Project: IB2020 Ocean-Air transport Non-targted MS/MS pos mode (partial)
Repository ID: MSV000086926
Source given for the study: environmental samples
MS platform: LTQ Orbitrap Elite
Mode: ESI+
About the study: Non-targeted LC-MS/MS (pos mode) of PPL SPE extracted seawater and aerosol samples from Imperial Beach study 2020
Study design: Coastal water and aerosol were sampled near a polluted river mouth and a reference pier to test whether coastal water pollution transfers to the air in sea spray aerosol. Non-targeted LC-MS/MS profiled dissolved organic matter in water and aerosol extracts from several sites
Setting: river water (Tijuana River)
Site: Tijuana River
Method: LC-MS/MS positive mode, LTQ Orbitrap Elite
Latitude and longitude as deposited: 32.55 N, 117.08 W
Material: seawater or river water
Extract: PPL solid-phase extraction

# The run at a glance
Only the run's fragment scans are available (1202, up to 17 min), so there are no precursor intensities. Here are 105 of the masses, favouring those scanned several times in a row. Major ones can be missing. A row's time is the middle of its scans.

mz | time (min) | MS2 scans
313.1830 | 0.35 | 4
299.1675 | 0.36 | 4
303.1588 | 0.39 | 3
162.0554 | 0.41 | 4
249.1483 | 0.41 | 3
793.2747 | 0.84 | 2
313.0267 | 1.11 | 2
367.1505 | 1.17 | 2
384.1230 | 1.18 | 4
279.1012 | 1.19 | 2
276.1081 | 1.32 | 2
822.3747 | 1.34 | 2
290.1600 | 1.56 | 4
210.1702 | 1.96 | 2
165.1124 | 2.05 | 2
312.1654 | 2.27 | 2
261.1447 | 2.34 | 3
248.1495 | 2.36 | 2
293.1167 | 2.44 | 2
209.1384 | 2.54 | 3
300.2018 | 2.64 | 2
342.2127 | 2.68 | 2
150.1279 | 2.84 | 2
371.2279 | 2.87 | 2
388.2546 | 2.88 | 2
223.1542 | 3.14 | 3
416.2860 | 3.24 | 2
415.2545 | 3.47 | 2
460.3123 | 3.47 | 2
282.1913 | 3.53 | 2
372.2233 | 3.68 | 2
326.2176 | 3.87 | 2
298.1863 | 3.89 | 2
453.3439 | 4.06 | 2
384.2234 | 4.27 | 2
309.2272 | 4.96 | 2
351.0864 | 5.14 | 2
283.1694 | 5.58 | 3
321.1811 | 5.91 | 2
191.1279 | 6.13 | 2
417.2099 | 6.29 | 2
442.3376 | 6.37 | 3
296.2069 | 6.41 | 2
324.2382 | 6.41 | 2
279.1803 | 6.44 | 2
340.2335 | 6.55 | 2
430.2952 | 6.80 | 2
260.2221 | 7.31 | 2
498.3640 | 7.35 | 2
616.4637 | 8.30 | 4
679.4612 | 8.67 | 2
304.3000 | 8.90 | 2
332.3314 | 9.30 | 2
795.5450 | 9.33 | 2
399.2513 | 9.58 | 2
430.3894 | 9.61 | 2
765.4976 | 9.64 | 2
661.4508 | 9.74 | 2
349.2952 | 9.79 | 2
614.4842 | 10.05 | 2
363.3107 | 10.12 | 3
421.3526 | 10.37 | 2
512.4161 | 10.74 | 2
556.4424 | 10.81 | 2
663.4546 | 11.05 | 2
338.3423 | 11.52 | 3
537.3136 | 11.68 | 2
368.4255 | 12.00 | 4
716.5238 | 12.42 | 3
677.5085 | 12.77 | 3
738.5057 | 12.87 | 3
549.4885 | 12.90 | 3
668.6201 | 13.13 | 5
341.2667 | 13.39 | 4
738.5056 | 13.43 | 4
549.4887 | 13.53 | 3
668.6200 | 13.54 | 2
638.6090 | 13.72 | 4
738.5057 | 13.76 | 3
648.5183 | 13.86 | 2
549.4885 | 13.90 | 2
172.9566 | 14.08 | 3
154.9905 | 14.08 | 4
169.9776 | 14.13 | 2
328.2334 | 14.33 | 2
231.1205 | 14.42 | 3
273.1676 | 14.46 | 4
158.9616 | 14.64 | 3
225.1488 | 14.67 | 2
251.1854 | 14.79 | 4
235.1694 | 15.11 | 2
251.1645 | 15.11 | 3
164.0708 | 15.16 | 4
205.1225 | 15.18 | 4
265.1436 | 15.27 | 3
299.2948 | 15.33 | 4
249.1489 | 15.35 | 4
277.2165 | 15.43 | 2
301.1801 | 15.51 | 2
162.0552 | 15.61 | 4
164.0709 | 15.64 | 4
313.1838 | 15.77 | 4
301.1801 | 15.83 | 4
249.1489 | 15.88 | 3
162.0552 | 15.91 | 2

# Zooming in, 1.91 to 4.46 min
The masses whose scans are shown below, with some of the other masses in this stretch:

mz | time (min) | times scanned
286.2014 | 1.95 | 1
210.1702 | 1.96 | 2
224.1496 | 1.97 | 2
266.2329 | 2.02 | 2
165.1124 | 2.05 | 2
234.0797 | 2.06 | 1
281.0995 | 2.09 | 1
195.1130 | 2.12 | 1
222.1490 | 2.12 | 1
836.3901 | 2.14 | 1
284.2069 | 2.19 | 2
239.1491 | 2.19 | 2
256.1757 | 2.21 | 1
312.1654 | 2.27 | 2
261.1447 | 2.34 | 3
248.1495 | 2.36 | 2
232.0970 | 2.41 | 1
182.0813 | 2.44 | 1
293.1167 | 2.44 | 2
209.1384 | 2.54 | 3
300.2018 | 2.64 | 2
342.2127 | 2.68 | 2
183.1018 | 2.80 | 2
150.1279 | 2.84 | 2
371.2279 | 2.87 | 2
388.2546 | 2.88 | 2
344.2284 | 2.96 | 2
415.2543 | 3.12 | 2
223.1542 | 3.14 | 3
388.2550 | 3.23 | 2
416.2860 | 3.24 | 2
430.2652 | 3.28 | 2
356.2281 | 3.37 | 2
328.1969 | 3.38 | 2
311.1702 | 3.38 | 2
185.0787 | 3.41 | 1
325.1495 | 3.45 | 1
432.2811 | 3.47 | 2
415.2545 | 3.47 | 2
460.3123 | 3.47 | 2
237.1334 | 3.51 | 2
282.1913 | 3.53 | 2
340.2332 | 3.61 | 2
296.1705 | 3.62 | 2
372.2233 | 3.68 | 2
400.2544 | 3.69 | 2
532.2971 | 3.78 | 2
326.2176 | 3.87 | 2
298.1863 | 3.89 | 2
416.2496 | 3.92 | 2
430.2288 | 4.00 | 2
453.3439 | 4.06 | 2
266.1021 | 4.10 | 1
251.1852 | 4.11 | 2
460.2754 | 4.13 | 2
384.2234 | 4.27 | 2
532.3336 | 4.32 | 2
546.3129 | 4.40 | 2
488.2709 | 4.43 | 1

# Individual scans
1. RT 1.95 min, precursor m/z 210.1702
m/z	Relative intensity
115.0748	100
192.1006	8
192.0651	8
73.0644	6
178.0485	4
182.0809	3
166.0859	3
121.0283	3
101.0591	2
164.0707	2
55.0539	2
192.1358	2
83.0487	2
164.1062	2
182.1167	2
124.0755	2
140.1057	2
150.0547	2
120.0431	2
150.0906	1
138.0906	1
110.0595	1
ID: Ion formula probably C9H24NO4+. This ion alone may not settle the call. Confidence 0.88.
Fragment ions: 73.0644 = C4H9O+; 115.0748 = C6H11O2+

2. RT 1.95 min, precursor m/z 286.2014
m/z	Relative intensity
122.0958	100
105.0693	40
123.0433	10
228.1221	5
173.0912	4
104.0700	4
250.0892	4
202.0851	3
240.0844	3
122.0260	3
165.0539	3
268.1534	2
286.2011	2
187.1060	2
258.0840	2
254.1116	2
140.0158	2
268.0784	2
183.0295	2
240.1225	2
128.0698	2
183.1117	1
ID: Ion formula C15H28NO4+; adduct and structure open. Confidence 0.99.
Fragment ions: 105.0693 = C8H9+; 122.0958 = C8H12N+; 123.0433 = C7H7O2+; 228.1221 = C11H18NO4+ (loss of C4H10); 286.2011 = C15H28NO4+ precursor

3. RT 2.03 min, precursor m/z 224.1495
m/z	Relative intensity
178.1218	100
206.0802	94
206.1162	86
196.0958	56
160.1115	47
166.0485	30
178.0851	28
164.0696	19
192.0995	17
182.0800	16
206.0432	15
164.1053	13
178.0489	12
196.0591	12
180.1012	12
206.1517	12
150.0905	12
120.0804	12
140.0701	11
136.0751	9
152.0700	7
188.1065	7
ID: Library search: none. No confident formula. Low-mass fragments fit 152.0700 C8H10NO2+, 150.0905 C9H12NO+.

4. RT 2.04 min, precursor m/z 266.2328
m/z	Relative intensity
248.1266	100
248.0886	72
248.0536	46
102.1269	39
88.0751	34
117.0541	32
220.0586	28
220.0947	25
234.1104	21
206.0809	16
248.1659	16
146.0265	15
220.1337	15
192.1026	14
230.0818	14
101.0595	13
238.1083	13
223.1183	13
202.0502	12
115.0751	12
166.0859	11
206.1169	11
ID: Ion formula probably C13H32NO4+. The call may need more than this one scan.

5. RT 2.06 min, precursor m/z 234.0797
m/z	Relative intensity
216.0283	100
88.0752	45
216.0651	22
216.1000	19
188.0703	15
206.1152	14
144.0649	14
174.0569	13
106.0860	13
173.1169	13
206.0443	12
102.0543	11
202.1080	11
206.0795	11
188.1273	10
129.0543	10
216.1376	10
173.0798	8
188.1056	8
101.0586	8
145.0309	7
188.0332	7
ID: Ion formula probably C9H16NO4S+. A better scan would help confirm this.

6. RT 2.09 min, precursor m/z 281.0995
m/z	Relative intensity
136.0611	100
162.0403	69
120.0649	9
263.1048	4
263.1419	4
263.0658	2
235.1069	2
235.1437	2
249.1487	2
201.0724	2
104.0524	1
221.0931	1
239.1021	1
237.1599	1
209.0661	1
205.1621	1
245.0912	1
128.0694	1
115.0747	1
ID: Tentatively 3-hydroxy-2-(7H-purin-6-ylcarbamoylamino)butanoic acid, CC(O)C(NC(=O)Nc1ncnc2nc[nH]c12)C(=O)O (C10H12N6O4, [M+H]+). Confidence 0.66.
Candidates for C10H12N6O4 [M+H]+, with the chance of each: 3-hydroxy-2-(7H-purin-6-ylcarbamoylamino)butanoic acid, CC(O)C(NC(=O)Nc1ncnc2nc[nH]c12)C(=O)O 66%; not listed 34%
Fragment ions: 120.0649 = C4H10NO3+; 136.0611 = C5H6N5+; 162.0403 = C6H4N5O+

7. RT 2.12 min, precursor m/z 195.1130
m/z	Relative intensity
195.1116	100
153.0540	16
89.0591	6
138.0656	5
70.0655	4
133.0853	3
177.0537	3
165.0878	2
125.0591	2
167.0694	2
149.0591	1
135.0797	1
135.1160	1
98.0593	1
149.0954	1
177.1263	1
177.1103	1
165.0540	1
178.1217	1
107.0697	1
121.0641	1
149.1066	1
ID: Ion C10H15N2O2+, likely [M+H]+ of C10H14N2O2; structure open.

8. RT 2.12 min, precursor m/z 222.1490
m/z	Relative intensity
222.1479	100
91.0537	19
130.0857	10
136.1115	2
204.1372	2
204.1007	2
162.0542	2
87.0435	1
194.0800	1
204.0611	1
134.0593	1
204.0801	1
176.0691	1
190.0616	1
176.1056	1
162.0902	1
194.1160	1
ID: Ion formula C13H20NO2+; adduct and structure open. Confidence 1.00.
Fragment ions: 87.0435 = C4H7O2+; 91.0537 = C7H7+; 130.0857 = C6H12NO2+ (loss of C7H8); 134.0593 = C8H8NO+ (loss of C5H12O); 136.1115 = C9H14N+ (loss of C4H6O2); 204.1372 = C13H18NO+ (loss of H2O); 222.1479 = C13H20NO2+ precursor

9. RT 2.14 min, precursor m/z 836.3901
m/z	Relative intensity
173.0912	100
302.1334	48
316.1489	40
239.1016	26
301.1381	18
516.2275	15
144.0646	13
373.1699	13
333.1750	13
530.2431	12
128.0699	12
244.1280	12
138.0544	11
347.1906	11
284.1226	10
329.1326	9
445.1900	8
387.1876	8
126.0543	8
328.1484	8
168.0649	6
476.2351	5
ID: Ion C34H58N7O17+, likely [M+H]+ of C34H57N7O17; structure open. Confidence 0.77. Class: Carboxylic acids and derivatives.
Fragment ions: 126.0543 = C6H8NO2+; 128.0699 = C6H10NO2+; 138.0544 = C7H8NO2+; 144.0646 = C6H10NO3+; 168.0649 = C8H10NO3+; 173.0912 = C7H13N2O3+; 239.1016 = C11H15N2O4+; 244.1280 = C10H18N3O4+; 284.1226 = C12H18N3O5+; 301.1381 = C13H21N2O6+; 302.1334 = C12H20N3O6+; 316.1489 = C13H22N3O6+; 328.1484 = C14H22N3O6+; 329.1326 = C14H21N2O7+; 333.1750 = C13H25N4O6+; 347.1906 = C14H27N4O6+; 373.1699 = C15H25N4O7+

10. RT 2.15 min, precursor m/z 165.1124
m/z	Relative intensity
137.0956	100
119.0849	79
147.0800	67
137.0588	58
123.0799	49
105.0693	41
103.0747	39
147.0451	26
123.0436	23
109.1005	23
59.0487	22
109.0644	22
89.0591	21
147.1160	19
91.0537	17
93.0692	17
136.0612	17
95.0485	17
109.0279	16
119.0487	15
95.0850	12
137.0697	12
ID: Ion formula C7H17O4+; adduct and structure open.

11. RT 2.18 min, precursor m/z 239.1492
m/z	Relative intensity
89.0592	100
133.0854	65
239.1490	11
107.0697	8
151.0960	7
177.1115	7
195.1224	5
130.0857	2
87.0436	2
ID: Ion formula C10H23O6+; adduct and structure open. Confidence 1.00. Class: Organooxygen compounds. May be an in-source fragment.
Fragment ions: 89.0592 = C4H9O2+; 107.0697 = C4H11O3+; 133.0854 = C6H13O3+; 151.0960 = C6H15O4+ (loss of C4H8O2); 177.1115 = C8H17O4+ (loss of C2H6O2); 195.1224 = C8H19O5+ (loss of C2H4O); 239.1490 = C10H23O6+ precursor

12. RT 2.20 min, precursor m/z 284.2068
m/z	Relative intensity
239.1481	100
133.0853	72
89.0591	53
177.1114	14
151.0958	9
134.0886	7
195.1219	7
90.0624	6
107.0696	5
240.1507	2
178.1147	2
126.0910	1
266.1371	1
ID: Tentatively 3,6,9,12,15-Pentaoxaheptadecan-1-ol, CCOCCOCCOCCOCCOCCO (C12H26O6, [M+NH4]+). Confidence 0.55. Class: Organooxygen compounds.
Candidates for C12H26O6 [M+NH4]+, with the chance of each: 3,6,9,12,15-Pentaoxaheptadecan-1-ol, CCOCCOCCOCCOCCOCCO 55%; not listed 45%
Fragment ions: 89.0591 = C4H9O2+; 107.0696 = C4H11O3+; 133.0853 = C6H13O3+; 151.0958 = C6H15O4+; 195.1219 = C8H19O5+ (loss of C4H11NO); 239.1481 = C10H23O6+ (loss of C2H7N)

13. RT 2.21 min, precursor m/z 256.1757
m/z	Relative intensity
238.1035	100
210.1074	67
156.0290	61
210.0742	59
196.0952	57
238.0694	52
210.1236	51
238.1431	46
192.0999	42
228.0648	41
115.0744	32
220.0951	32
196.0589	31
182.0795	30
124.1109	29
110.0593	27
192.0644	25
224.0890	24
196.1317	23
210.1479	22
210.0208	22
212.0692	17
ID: Ion formula probably C10H26NO6+. This ion alone may not settle the call.

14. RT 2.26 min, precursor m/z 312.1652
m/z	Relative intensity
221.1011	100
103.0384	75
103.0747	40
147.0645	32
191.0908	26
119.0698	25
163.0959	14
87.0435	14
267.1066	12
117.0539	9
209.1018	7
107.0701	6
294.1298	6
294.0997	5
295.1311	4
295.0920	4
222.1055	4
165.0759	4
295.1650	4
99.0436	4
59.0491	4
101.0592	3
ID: Ion C12H26NO8+, likely [M+NH4]+ of C12H22O8; structure open. Confidence 0.76.
Candidates for C12H22O8 [M+NH4]+, with the chance of each: CCOC(=O)COCCOCCOCCOCC(=O)O 7%; COC(=O)CCOCCOCCOCCOCC(=O)O 3%; not listed 90%
Fragment ions: 87.0435 = C4H7O2+; 103.0384 = C4H7O3+; 103.0747 = C5H11O2+; 107.0701 = C4H11O3+; 117.0539 = C5H9O3+; 119.0698 = C5H11O3+; 147.0645 = C6H11O4+; 163.0959 = C7H15O4+; 165.0759 = C6H13O5+; 191.0908 = C8H15O5+; 209.1018 = C8H17O6+; 221.1011 = C9H17O6+ (loss of C3H9NO2); 267.1066 = C10H19O8+ (loss of C2H7N)

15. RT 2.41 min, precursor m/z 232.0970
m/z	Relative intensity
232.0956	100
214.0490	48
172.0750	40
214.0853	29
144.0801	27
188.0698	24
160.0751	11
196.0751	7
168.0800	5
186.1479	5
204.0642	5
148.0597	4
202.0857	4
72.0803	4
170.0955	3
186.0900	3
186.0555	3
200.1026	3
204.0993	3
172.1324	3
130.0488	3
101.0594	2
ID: Ion formula C13H14NO3+; adduct and structure open. Confidence 0.99.
Candidates for C13H13NO3 [M+H]+, with the chance of each: 2-(1,3,4,9-tetrahydropyrano[3,4-b]indol-1-yl)acetic acid, O=C(O)CC1OCCc2c1[nH]c1ccccc21 41%; 1,3,4,9-tetrahydropyrano[3,4-b]indol-1-yl acetate, CC(=O)OC1OCCc2c1[nH]c1ccccc21 12%; 5-(1H-indol-3-yl)-2-oxopentanoic acid, O=C(O)C(=O)CCCc1c[nH]c2ccccc12 4%; not listed 43%
Fragment ions: 101.0594 = C5H9O2+; 130.0488 = C5H8NO3+; 144.0801 = C10H10N+ (loss of C3H4O3); 160.0751 = C10H10NO+ (loss of C3H4O2); 168.0800 = C12H10N+ (loss of CH2O2 + H2O); 170.0955 = C12H12N+ (loss of CH2O3); 172.0750 = C11H10NO+ (loss of C2H4O2); 186.0900 = C12H12NO+ (loss of CH2O2); 188.0698 = C11H10NO2+ (loss of C2H4O); 196.0751 = C13H10NO+ (loss of 2 H2O); 202.0857 = C12H12NO2+ (loss of CH2O); 204.0642 = C11H10NO3+ (loss of C2H4); 214.0853 = C13H12NO2+ (loss of H2O); 232.0956 = C13H14NO3+ precursor

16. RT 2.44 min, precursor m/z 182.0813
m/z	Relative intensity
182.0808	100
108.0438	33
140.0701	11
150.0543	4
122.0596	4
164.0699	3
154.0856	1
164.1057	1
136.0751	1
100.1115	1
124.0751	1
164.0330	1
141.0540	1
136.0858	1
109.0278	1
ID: Tentatively N-(4-hydroxy-3-methoxyphenyl)acetamide, COc1cc(NC(C)=O)ccc1O (C9H11NO3, [M+H]+). Confidence 0.52.
Candidates for C9H11NO3 [M+H]+, with the chance of each: N-(4-hydroxy-3-methoxyphenyl)acetamide, COc1cc(NC(C)=O)ccc1O 52%; N-(3-hydroxy-4-methoxyphenyl)acetamide, COc1ccc(NC(C)=O)cc1O 9%; not listed 39%
Fragment ions: 108.0438 = C6H6NO+ (loss of C3H6O2); 122.0596 = C7H8NO+ (loss of C2H4O2); 140.0701 = C7H10NO2+ (loss of C2H2O); 150.0543 = C8H8NO2+ (loss of CH4O); 154.0856 = C8H12NO2+ (loss of CO); 164.0699 = C9H10NO2+ (loss of H2O); 182.0808 = C9H12NO3+ precursor

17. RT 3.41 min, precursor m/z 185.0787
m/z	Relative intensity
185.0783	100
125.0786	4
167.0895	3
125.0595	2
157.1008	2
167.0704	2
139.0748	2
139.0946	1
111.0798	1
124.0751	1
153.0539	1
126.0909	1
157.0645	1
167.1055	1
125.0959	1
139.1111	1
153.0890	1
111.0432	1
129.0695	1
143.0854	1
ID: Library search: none. No confident formula. Low-mass fragments fit 153.0539 C8H9O3+, 139.0748 C8H11O2+, 125.0959 C8H13O+, 125.0595 C7H9O2+, 124.0751 C7H10NO+, 111.0798 C7H11O+, 111.0432 C6H7O2+.

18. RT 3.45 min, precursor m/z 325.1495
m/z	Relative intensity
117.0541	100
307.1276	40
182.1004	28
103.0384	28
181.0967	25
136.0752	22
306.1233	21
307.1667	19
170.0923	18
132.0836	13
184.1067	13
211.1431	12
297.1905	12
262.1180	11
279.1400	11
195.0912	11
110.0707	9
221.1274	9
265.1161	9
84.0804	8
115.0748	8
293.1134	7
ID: Ion formula probably C13H25O9+. This ion alone may not settle the call.

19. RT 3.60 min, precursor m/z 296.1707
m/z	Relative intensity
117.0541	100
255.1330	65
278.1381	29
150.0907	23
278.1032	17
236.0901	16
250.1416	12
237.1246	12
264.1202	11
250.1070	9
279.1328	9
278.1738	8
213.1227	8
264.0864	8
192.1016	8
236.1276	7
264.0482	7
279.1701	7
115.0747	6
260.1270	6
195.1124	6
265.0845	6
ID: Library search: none. No confident formula. Low-mass fragments fit 117.0541 C5H9O3+, 115.0747 C6H11O2+.

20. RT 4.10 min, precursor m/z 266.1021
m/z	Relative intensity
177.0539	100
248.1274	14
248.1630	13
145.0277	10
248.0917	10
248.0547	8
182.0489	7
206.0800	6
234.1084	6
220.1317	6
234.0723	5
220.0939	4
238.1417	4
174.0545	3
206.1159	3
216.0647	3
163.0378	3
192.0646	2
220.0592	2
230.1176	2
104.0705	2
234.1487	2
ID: Ion formula probably C13H16NO5+. A better scan would help confirm this. Confidence 0.74.
Fragment ions: 145.0277 = C9H5O2+; 177.0539 = C10H9O3+ (loss of C3H7NO2); 206.0800 = C11H12NO3+ (loss of C2H4O2)

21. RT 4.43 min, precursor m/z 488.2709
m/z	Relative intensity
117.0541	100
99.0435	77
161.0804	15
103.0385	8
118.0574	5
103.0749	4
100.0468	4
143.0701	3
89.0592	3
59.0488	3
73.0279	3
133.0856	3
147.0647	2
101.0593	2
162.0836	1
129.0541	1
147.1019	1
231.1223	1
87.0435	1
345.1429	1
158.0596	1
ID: Tentatively O=C(O)CCOCCOCCOCCOCCOCCOCCOCCOCCC(=O)O (C20H38O12, [M+NH4]+). Confidence 0.64. Class: Carboxylic acids and derivatives.
Candidates for C20H38O12 [M+NH4]+, with the chance of each: O=C(O)CCOCCOCCOCCOCCOCCOCCOCCOCCC(=O)O 64%; COC(=O)COCCOCCOCCOCCOCCOCCOCCOCC(=O)OC 7%; not listed 29%
Fragment ions: 99.0435 = C5H7O2+; 103.0385 = C4H7O3+; 103.0749 = C5H11O2+; 117.0541 = C5H9O3+; 161.0804 = C7H13O4+

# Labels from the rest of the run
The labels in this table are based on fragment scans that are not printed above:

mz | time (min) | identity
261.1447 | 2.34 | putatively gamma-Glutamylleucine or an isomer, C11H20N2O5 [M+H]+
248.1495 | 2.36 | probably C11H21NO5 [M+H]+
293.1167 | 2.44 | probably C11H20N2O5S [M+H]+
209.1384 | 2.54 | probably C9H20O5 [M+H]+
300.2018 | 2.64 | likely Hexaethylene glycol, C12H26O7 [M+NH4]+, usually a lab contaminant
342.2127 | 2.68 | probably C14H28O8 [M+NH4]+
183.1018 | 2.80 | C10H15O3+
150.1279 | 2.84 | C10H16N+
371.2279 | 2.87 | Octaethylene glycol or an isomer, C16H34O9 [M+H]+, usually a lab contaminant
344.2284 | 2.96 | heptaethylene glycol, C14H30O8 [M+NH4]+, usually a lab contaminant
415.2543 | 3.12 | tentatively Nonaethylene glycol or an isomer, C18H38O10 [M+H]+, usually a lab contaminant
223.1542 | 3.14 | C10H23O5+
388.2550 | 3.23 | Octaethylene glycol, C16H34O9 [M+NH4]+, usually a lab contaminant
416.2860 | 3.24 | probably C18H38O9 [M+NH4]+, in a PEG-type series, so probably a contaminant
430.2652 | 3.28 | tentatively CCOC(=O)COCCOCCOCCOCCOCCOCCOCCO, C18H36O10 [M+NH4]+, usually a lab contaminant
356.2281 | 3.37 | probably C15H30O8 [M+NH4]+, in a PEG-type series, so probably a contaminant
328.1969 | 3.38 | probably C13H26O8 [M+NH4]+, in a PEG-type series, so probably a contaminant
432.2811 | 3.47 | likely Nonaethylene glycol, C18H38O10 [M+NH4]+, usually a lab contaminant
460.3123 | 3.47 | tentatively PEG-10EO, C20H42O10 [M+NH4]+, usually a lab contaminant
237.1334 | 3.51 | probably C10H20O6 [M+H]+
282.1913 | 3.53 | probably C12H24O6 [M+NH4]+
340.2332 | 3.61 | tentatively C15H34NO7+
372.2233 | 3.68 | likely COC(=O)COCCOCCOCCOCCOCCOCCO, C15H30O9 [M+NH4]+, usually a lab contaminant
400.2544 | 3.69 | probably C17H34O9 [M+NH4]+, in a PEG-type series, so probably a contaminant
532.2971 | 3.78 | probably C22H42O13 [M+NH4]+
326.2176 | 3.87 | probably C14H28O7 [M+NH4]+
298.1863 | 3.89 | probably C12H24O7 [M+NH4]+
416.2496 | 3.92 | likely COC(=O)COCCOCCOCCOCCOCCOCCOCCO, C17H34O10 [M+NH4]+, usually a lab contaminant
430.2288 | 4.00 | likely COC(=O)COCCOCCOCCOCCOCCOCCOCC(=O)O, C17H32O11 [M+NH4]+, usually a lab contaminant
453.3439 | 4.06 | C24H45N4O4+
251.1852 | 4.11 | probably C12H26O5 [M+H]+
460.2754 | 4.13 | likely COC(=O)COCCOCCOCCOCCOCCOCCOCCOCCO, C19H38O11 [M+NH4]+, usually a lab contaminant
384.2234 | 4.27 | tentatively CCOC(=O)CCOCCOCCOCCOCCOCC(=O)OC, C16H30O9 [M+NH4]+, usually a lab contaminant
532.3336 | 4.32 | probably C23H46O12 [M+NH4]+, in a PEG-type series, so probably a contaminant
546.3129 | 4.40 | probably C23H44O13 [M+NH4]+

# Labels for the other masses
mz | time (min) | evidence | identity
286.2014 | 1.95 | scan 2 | C15H28NO4+
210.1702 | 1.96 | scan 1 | tentatively C9H24NO4+
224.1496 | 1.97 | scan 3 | unlabelled
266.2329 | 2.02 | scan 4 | tentatively C13H32NO4+
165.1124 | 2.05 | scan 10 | probably C7H17O4+
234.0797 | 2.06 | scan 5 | tentatively C9H16NO4S+
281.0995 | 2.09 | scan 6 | tentatively 3-hydroxy-2-(7H-purin-6-ylcarbamoylamino)butanoic acid, C10H12N6O4 [M+H]+
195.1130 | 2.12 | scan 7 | probably C10H14N2O2 [M+H]+
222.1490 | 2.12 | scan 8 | C13H20NO2+
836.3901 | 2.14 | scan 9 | probably C34H57N7O17 [M+H]+
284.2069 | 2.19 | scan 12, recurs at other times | tentatively 3,6,9,12,15-Pentaoxaheptadecan-1-ol, C12H26O6 [M+NH4]+, usually a lab contaminant (perhaps background, or a peak's tail)
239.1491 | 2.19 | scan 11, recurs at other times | C10H23O6+ (perhaps background, or a peak's tail)
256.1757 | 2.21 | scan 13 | tentatively C10H26NO6+, in a PEG-type series, so probably a contaminant
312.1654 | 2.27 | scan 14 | probably C12H22O8 [M+NH4]+
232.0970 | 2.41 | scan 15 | C13H14NO3+
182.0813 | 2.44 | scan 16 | tentatively N-(4-hydroxy-3-methoxyphenyl)acetamide, C9H11NO3 [M+H]+
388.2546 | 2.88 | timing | probably [M+NH4]+ of the molecule that gives 371.2279 (Octaethylene glycol or an isomer), usually a lab contaminant
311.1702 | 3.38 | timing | probably [M+H]+ of the molecule that gives 328.1969 (C13H26O8), in a PEG-type series, so probably a contaminant
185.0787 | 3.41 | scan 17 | unlabelled
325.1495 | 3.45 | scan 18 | tentatively C13H25O9+
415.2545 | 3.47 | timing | probably [M+H]+ of the molecule that gives 432.2811 (likely Nonaethylene glycol), usually a lab contaminant
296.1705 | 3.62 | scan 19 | unlabelled
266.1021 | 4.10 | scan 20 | tentatively C13H16NO5+
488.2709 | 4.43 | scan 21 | tentatively O=C(O)CCOCCOCCOCCOCCOCCOCCOCCOCCC(=O)O, C20H38O12 [M+NH4]+, usually a lab contaminant

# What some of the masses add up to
- At 2.87 min, 2 masses probably come from one molecule, Octaethylene glycol or an isomer (C16H34O9), usually a lab contaminant: 371.2279 [M+H]+ and 388.2546 [M+NH4]+.
- At 3.38 min, 2 masses probably come from one molecule, C13H26O8, in a PEG-type series, so probably a contaminant: 328.1969 [M+NH4]+ and 311.1702 [M+H]+.
- At 3.47 min, 2 masses probably come from one molecule, likely Nonaethylene glycol (C18H38O10), usually a lab contaminant: 432.2811 [M+NH4]+ and 415.2545 [M+H]+.